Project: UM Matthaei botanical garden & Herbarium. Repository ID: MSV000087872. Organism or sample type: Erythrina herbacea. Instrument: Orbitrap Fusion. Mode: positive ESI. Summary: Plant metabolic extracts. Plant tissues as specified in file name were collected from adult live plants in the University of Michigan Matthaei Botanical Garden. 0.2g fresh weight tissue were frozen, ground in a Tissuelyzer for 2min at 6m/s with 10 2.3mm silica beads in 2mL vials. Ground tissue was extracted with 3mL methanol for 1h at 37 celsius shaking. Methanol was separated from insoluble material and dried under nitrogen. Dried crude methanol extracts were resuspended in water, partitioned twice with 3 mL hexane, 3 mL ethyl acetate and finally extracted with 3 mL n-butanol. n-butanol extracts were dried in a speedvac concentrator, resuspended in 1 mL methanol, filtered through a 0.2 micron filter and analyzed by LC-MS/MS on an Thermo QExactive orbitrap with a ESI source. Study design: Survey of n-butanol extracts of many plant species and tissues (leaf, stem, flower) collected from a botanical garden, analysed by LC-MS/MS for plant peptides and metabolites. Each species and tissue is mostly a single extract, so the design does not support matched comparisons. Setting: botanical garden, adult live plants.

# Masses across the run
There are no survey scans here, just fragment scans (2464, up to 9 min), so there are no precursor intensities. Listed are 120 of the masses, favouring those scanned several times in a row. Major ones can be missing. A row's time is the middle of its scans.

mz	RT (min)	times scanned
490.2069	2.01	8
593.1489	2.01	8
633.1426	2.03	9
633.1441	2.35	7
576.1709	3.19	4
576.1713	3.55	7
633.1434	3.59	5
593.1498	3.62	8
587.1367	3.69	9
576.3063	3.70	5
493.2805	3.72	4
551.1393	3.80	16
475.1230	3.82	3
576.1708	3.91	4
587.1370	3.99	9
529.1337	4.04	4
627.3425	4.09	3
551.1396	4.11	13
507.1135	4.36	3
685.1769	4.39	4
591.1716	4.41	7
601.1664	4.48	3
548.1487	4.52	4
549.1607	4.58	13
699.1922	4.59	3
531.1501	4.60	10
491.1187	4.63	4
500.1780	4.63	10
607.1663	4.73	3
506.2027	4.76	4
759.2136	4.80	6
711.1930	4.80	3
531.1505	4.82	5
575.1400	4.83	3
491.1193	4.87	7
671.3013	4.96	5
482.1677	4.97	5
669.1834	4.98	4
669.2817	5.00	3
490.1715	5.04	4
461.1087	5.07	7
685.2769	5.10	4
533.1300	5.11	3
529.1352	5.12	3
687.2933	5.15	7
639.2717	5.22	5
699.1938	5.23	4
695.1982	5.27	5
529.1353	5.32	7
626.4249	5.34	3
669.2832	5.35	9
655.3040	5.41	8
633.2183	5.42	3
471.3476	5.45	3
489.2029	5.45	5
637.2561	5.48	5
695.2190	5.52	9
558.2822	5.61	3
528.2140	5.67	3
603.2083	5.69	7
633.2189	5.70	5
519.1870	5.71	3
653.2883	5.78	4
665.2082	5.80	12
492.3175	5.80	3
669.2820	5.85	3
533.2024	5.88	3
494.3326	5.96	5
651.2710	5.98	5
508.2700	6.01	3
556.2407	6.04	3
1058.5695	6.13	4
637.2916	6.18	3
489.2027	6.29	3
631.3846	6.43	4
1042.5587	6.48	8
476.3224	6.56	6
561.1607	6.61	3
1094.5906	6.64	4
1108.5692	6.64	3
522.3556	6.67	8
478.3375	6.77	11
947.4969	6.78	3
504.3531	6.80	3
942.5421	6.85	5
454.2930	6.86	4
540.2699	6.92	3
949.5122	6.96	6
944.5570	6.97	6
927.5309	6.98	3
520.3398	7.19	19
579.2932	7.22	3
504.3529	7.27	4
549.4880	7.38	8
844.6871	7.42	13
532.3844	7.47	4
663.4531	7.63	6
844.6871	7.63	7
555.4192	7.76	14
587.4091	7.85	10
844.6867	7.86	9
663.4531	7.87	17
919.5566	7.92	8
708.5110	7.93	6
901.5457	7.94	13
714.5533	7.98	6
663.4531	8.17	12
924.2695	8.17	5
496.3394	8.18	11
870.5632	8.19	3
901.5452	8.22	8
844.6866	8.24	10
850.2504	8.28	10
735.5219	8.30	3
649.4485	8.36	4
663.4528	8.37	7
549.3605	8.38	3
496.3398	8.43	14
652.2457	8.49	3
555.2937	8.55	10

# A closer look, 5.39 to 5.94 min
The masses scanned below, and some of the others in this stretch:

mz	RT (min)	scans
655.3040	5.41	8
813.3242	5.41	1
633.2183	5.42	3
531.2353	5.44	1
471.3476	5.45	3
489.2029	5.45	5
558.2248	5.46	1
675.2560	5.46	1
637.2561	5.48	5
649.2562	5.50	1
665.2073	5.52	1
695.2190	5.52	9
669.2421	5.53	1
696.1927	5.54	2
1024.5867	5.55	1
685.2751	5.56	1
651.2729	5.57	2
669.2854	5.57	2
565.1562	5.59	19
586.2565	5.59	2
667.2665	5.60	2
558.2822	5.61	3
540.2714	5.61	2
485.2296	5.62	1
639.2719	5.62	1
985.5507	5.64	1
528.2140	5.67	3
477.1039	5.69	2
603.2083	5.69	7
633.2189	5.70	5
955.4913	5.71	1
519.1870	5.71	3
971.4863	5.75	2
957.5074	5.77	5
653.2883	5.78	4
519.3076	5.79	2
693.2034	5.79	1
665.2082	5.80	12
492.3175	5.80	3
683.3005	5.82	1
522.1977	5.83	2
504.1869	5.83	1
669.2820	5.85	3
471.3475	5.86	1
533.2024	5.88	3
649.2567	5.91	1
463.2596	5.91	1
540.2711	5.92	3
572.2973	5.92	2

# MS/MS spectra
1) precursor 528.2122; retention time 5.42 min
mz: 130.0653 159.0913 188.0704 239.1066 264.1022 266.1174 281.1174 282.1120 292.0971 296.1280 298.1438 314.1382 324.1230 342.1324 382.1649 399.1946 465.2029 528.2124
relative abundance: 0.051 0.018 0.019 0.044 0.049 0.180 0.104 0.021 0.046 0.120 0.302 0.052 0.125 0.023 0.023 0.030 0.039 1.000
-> Tentative composition C30H30N3O6+.
Assigned peaks:
  130.0653 C9H8N+
  159.0913 C10H11N2+
  188.0704 C11H10NO2+
  239.1066 C16H15O2+
  264.1022 C17H14NO2+
  266.1174 C17H16NO2+
  281.1174 C18H17O3+
  282.1120 C17H16NO3+
  292.0971 C18H14NO3+
  296.1280 C18H18NO3+
  298.1438 C18H20NO3+
  314.1382 C18H20NO4+
  324.1230 C19H18NO4+
  382.1649 C22H24NO5+
  528.2124 precursor

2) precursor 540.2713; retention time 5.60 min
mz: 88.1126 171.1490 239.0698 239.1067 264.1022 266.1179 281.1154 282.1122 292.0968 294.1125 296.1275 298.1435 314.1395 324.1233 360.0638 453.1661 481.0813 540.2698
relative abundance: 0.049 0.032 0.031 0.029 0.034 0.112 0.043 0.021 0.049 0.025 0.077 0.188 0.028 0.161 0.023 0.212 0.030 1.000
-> By mass alone: 171.1490 C9H19N2O+, 88.1126 C5H14N+.

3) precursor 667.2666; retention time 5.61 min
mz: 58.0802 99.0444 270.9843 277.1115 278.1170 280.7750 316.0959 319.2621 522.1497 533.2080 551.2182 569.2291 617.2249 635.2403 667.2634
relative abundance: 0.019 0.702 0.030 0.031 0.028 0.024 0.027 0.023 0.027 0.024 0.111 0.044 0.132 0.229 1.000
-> Precursor loses CH4O to 635.2403. By mass alone: 99.0444 C5H7O2+.

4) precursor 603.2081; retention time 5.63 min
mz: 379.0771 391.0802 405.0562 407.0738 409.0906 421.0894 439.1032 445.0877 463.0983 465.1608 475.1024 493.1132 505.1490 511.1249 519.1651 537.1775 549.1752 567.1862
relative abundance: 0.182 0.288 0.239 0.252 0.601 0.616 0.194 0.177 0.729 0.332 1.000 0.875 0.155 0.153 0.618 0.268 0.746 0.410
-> Tentative composition C30H35O13+. A better scan would help confirm this. Some main peaks are unassigned, so the spectrum may be mixed.

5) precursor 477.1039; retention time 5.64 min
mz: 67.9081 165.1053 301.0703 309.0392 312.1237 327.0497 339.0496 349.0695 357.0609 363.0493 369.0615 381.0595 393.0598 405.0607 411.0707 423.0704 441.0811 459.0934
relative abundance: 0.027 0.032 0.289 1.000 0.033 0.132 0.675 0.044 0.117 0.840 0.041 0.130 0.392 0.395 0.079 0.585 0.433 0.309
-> C22H21O12+; most likely C22H20O12 as [M+H]+. No structure assigned. Likely class: Anthracenes.
Assigned peaks:
  301.0703 C16H13O6+
  309.0392 C17H9O6+
  327.0497 C17H11O7+
  339.0496 C18H11O7+
  357.0609 C18H13O8+
  363.0493 C20H11O7+
  369.0615 C19H13O8+
  393.0598 C21H13O8+
  405.0607 C22H13O8+
  411.0707 C21H15O9+
  423.0704 C22H15O9+ loss of 3 H2O
  441.0811 C22H17O10+ loss of 2 H2O
  459.0934 C22H19O11+ loss of H2O

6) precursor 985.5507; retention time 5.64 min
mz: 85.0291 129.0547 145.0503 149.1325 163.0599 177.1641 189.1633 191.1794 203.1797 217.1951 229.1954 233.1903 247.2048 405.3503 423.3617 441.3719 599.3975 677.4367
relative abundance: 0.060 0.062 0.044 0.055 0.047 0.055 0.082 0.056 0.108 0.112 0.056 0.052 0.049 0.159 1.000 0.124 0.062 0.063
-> Tentative composition C54H81O16+.
Assigned peaks:
  85.0291 C4H5O2+
  129.0547 C6H9O3+
  145.0503 C6H9O4+
  149.1325 C11H17+
  163.0599 C6H11O5+
  177.1641 C13H21+
  189.1633 C14H21+
  191.1794 C14H23+
  203.1797 C15H23+
  217.1951 C16H25+
  229.1954 C17H25+
  233.1903 C16H25O+
  423.3617 C30H47O+
  441.3719 C30H49O2+

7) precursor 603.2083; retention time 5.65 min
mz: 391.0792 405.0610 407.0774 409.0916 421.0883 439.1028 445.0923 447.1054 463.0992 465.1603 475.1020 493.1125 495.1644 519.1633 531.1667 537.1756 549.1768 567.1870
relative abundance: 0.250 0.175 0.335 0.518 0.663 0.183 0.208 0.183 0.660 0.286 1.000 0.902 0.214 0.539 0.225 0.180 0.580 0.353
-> Tentative composition C30H35O13+. A better scan would help confirm this. Some main peaks are unassigned, so the spectrum may be mixed.

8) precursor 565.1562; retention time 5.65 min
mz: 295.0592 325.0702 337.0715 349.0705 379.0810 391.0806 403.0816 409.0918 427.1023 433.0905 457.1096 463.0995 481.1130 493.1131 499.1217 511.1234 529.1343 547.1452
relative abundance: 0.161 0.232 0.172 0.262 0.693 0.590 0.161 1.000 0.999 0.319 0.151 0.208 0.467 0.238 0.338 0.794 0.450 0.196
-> Isoschaftoside, C26H28O14, [M+H]+, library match (level 2). SMILES O=c1cc(-c2ccc(O)cc2)oc2c(C3OC(CO)C(O)C(O)C3O)c(O)c(C3OCC(O)C(O)C3O)c(O)c12 Could also be Schaftoside (O=c1cc(-c2ccc(O)cc2)oc2c(C3OCC(O)C(O)C3O)c(O)c(C3OC(CO)C(O)C(O)C3O)c(O)c12). Belongs to Phenylpropanoids and polyketides / Flavonoids.
Assigned peaks:
  325.0702 C18H13O6+
  337.0715 C19H13O6+
  403.0816 C23H15O7+
  427.1023 C22H19O9+
  481.1130 C25H21O10+
  493.1131 C26H21O10+
  511.1234 C26H23O11+ loss of 3 H2O
  529.1343 C26H25O12+ loss of 2 H2O

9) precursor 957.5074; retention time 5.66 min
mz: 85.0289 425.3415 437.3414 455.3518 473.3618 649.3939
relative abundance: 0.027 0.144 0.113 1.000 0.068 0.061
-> C48H77O19+; most likely C48H76O19 as [M+H]+. No structure assigned.
Assigned peaks:
  425.3415 C29H45O2+
  437.3414 C30H45O2+
  455.3518 C30H47O3+
  473.3618 C30H49O4+
  649.3939 C36H57O10+
Ranked candidates for C48H76O19 [M+H]+:
  CC1OC(OC2C(OC3C(OC4CCC5(C)C(CCC6(C)C5CC=C5C7CC(C)(C)CC(O)C7(C)CC(=O)C56C)C4(C)CO)OC(C(=O)O)C(O)C3O)OC(CO)C(O)C2O)C(O)C(O)C1O: 0.07
  CC1OC(OC2C(OC3C(OC4CCC5(C)C(CCC6(C)C5C(=O)C=C5C7CC(C)(C)CC(O)C7(C)CCC56C)C4(C)CO)OC(C(=O)O)C(O)C3O)OC(CO)C(O)C2O)C(O)C(O)C1O: 0.04
  something else: 0.89

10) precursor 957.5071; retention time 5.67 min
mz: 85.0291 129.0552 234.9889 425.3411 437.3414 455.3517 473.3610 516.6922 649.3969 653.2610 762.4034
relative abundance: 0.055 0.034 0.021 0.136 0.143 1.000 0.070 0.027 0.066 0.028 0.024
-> C48H77O19+; most likely C48H76O19 as [M+H]+. No structure assigned.
Assigned peaks:
  85.0291 C4H5O2+
  425.3411 C29H45O2+
  437.3414 C30H45O2+
  455.3517 C30H47O3+
  649.3969 C36H57O10+
Ranked candidates for C48H76O19 [M+H]+:
  CC1OC(OC2C(OC3C(OC4CCC5(C)C(CCC6(C)C5CC=C5C7CC(C)(C)CC(O)C7(C)CC(=O)C56C)C4(C)CO)OC(C(=O)O)C(O)C3O)OC(CO)C(O)C2O)C(O)C(O)C1O: 0.07
  CC1OC(OC2C(OC3C(OC4CCC5(C)C(CCC6(C)C5C(=O)C=C5C7CC(C)(C)CC(O)C7(C)CCC56C)C4(C)CO)OC(C(=O)O)C(O)C3O)OC(CO)C(O)C2O)C(O)C(O)C1O: 0.04
  something else: 0.89

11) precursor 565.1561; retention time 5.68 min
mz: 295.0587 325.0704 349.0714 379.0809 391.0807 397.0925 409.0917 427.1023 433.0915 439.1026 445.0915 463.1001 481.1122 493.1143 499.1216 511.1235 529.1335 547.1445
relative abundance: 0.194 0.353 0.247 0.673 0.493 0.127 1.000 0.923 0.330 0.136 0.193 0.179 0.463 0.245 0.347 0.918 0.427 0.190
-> Neutral formula C26H28O14 ([M+H]+); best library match Isoschaftoside, SMILES c1(O)ccc(-c2cc(=O)c3c(O)c(C4OCC(O)C(O)C4O)c(O)c(C4OC(CO)C(O)C(O)C4O)c3o2)cc1. The isomer Schaftoside (O=c1cc(-c2ccc(O)cc2)oc2c(C3OCC(O)C(O)C3O)c(O)c(C3OC(CO)C(O)C(O)C3O)c(O)c12) fits about as well. Class: Phenylpropanoids and polyketides / Flavonoids.
Assigned peaks:
  325.0704 C18H13O6+
  397.0925 C21H17O8+
  427.1023 C22H19O9+
  433.0915 C24H17O8+
  439.1026 C23H19O9+
  445.0915 C25H17O8+
  481.1122 C25H21O10+
  493.1143 C26H21O10+
  511.1235 C26H23O11+ loss of 3 H2O
  529.1335 C26H25O12+ loss of 2 H2O

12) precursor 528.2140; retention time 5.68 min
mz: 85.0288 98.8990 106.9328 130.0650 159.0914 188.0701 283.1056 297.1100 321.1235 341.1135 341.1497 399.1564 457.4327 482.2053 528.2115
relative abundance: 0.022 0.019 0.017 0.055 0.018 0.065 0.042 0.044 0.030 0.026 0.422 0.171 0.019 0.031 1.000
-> By mass alone: 130.0650 C9H8N+, 85.0288 C4H5O2+.

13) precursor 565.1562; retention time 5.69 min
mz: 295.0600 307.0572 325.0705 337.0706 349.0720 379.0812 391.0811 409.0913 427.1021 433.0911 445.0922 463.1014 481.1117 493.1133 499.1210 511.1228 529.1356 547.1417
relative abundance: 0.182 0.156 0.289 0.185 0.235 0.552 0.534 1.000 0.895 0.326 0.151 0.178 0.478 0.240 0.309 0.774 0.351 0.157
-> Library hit: Isoschaftoside; C26H28O14; [M+H]+; O=c1cc(-c2ccc(O)cc2)oc2c(C3OC(CO)C(O)C(O)C3O)c(O)c(C3OCC(O)C(O)C3O)c(O)c12. Ambiguous: Schaftoside (O=c1cc(-c2ccc(O)cc2)oc2c(C3OCC(O)C(O)C3O)c(O)c(C3OC(CO)C(O)C(O)C3O)c(O)c12) fits too.
Assigned peaks:
  295.0600 C17H11O5+
  325.0705 C18H13O6+
  337.0706 C19H13O6+
  427.1021 C22H19O9+
  433.0911 C24H17O8+
  445.0922 C25H17O8+
  463.1014 C25H19O9+
  493.1133 C26H21O10+
  511.1228 C26H23O11+ loss of 3 H2O
  529.1356 C26H25O12+ loss of 2 H2O

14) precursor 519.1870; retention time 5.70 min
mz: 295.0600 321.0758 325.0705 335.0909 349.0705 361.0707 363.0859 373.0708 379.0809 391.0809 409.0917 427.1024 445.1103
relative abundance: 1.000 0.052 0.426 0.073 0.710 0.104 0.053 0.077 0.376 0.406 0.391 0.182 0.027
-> C26H31O11+; most likely C26H30O11 as [M+H]+. No structure assigned. Some main peaks are unassigned, so the spectrum may be mixed.

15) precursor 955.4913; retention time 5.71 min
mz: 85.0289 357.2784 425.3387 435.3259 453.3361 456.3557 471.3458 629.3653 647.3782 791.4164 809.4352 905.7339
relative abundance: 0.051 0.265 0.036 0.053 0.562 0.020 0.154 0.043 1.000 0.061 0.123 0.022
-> Precursor loses C6H10O4 to 809.4352. By mass alone: 85.0289 C4H5O2+.

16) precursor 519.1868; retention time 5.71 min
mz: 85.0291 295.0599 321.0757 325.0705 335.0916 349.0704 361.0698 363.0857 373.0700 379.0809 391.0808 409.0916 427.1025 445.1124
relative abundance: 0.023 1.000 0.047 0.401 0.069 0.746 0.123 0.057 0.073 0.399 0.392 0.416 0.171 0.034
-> C26H31O11+; most likely C26H30O11 as [M+H]+. No structure assigned. Some main peaks are unassigned, so the spectrum may be mixed.

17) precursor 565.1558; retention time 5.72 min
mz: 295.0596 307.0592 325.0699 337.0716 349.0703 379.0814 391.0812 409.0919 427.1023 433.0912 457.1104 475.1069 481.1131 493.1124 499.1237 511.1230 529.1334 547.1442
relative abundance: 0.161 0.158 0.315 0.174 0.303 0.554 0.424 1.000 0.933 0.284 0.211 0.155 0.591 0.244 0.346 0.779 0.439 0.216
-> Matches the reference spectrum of Isoschaftoside. Formula C26H28O14, ion [M+H]+, structure O=c1cc(-c2ccc(O)cc2)oc2c(C3OC(CO)C(O)C(O)C3O)c(O)c(C3OCC(O)C(O)C3O)c(O)c12. Could also be Schaftoside (O=c1cc(-c2ccc(O)cc2)oc2c(C3OCC(O)C(O)C3O)c(O)c(C3OC(CO)C(O)C(O)C3O)c(O)c12).
Assigned peaks:
  295.0596 C17H11O5+
  337.0716 C19H13O6+
  427.1023 C22H19O9+
  433.0912 C24H17O8+
  481.1131 C25H21O10+
  493.1124 C26H21O10+
  499.1237 C25H23O11+
  511.1230 C26H23O11+ loss of 3 H2O
  529.1334 C26H25O12+ loss of 2 H2O

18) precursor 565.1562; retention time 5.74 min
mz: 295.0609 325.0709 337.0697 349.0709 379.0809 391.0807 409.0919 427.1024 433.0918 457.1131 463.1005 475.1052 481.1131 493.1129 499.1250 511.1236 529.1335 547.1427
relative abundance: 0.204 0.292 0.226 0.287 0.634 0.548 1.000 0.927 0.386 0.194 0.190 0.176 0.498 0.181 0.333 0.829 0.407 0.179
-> Isoschaftoside, C26H28O14, [M+H]+, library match (level 2). SMILES O=c1cc(-c2ccc(O)cc2)oc2c(C3OC(CO)C(O)C(O)C3O)c(O)c(C3OCC(O)C(O)C3O)c(O)c12 The isomer Schaftoside (O=c1cc(-c2ccc(O)cc2)oc2c(C3OCC(O)C(O)C3O)c(O)c(C3OC(CO)C(O)C(O)C3O)c(O)c12) fits about as well. (Flavonoids).
Assigned peaks:
  295.0609 C17H11O5+
  325.0709 C18H13O6+
  427.1024 C22H19O9+
  433.0918 C24H17O8+
  481.1131 C25H21O10+
  493.1129 C26H21O10+
  499.1250 C25H23O11+
  511.1236 C26H23O11+ loss of 3 H2O
  529.1335 C26H25O12+ loss of 2 H2O

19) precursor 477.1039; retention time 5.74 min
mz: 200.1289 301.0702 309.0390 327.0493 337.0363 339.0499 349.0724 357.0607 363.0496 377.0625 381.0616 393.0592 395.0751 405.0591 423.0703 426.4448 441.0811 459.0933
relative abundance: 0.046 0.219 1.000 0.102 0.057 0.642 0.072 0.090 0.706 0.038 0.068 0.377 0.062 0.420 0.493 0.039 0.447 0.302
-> C22H21O12+; most likely C22H20O12 as [M+H]+. No structure assigned. Likely class: Anthracenes.
Assigned peaks:
  301.0702 C16H13O6+
  309.0390 C17H9O6+
  327.0493 C17H11O7+
  339.0499 C18H11O7+
  357.0607 C18H13O8+
  363.0496 C20H11O7+
  381.0616 C20H13O8+
  423.0703 C22H15O9+ loss of 3 H2O
  441.0811 C22H17O10+ loss of 2 H2O
  459.0933 C22H19O11+ loss of H2O

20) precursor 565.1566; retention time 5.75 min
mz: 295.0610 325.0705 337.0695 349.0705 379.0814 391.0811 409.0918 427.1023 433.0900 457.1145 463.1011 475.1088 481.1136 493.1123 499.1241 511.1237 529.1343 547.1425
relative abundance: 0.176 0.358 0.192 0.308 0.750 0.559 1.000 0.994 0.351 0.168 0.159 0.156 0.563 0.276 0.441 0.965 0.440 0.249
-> [M+H]+ of Isoschaftoside (C26H28O14); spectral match. O=c1cc(-c2ccc(O)cc2)oc2c(C3OC(CO)C(O)C(O)C3O)c(O)c(C3OCC(O)C(O)C3O)c(O)c12 Could also be Schaftoside (O=c1cc(-c2ccc(O)cc2)oc2c(C3OCC(O)C(O)C3O)c(O)c(C3OC(CO)C(O)C(O)C3O)c(O)c12).
Assigned peaks:
  295.0610 C17H11O5+
  325.0705 C18H13O6+
  427.1023 C22H19O9+
  475.1088 C19H23O14+ loss of C7H6
  481.1136 C25H21O10+
  493.1123 C26H21O10+
  499.1241 C25H23O11+
  511.1237 C26H23O11+ loss of 3 H2O
  529.1343 C26H25O12+ loss of 2 H2O

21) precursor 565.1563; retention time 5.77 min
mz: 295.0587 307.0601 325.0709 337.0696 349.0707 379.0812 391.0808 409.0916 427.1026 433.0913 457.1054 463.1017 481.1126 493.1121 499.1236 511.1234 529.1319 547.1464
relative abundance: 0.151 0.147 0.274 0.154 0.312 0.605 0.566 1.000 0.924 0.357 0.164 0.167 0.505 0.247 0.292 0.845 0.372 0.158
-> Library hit: Isoschaftoside; C26H28O14; [M+H]+; Oc1c(C2OCC(O)C(O)C2O)c(O)c(C2OC(CO)C(O)C(O)C2O)c2oc(-c3ccc(O)cc3)cc(=O)c12. The isomer Schaftoside (O=c1cc(-c2ccc(O)cc2)oc2c(C3OCC(O)C(O)C3O)c(O)c(C3OC(CO)C(O)C(O)C3O)c(O)c12) fits about as well.
Assigned peaks:
  307.0601 C18H11O5+
  325.0709 C18H13O6+
  427.1026 C22H19O9+
  433.0913 C24H17O8+
  463.1017 C25H19O9+
  481.1126 C25H21O10+
  493.1121 C26H21O10+
  499.1236 C25H23O11+
  511.1234 C26H23O11+ loss of 3 H2O

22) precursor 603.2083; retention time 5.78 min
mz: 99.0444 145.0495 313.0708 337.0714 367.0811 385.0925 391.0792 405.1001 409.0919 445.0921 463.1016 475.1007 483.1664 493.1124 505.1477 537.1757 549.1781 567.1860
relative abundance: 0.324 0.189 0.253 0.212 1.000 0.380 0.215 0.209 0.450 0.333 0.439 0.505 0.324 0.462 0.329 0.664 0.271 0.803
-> Precursor loses 3 H2O to 549.1781. By mass alone: 145.0495 C6H9O4+, 99.0444 C5H7O2+.

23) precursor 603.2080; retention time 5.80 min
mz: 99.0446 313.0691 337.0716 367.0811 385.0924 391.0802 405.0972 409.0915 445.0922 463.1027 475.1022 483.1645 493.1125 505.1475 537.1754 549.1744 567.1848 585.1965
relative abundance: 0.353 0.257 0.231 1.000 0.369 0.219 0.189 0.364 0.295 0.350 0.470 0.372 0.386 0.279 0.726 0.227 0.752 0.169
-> By mass alone: 99.0446 C5H7O2+.

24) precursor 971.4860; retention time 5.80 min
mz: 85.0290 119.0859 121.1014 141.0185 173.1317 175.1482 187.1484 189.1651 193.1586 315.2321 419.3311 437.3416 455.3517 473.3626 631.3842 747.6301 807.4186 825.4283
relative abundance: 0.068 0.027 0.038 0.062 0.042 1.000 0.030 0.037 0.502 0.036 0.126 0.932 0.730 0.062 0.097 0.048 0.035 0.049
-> Composition C48H75O20+; not identified further. A better scan would help confirm this.
Assigned peaks:
  85.0290 C4H5O2+
  141.0185 C6H5O4+
  173.1317 C13H17+
  175.1482 C13H19+
  193.1586 C13H21O+
  419.3311 C30H43O+
  437.3416 C30H45O2+
  455.3517 C30H47O3+
  473.3626 C30H49O4+
  631.3842 C36H55O9+
  825.4283 C42H65O16+

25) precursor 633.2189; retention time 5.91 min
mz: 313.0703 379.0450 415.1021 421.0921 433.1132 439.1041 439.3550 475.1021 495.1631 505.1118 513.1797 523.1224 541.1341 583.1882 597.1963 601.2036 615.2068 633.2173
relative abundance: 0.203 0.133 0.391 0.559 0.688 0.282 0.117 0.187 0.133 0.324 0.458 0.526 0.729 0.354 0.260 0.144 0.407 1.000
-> Tentative composition C31H37O14+. A better scan would help confirm this.

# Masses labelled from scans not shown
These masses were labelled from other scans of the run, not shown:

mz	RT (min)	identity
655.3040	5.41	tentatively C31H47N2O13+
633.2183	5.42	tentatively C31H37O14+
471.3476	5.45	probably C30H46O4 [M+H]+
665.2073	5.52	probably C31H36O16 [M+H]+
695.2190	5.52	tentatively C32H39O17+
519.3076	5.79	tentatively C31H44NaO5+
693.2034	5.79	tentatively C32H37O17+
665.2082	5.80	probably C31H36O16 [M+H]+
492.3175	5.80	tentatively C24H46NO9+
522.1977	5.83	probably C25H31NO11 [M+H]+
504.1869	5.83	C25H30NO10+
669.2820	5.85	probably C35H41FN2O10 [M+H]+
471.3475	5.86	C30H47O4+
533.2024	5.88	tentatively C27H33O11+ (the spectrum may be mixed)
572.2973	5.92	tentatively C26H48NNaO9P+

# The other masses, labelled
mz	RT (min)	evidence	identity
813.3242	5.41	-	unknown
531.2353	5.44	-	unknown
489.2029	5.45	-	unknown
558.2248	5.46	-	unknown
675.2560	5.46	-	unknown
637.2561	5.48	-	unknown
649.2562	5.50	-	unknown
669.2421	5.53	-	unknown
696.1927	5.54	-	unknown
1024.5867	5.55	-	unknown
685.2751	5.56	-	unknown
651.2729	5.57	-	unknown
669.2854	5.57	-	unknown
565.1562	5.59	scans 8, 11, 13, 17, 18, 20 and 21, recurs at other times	putatively Isoschaftoside or an isomer, C26H28O14 [M+H]+ (perhaps background, or a peak's tail)
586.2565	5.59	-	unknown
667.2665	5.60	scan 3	unknown
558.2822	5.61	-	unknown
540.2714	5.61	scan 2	unknown
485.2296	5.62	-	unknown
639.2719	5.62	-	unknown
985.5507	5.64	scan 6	tentatively C54H81O16+
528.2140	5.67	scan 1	tentatively C30H30N3O6+
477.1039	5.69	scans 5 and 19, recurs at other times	probably C22H20O12 [M+H]+ (perhaps background, or a peak's tail)
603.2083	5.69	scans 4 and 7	tentatively C30H35O13+ (the spectrum may be mixed)
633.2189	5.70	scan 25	tentatively C31H37O14+
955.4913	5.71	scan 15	unknown
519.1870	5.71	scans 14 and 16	probably C26H30O11 [M+H]+ (the spectrum may be mixed)
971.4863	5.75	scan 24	probably C48H75O20+
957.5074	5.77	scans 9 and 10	probably C48H76O19 [M+H]+
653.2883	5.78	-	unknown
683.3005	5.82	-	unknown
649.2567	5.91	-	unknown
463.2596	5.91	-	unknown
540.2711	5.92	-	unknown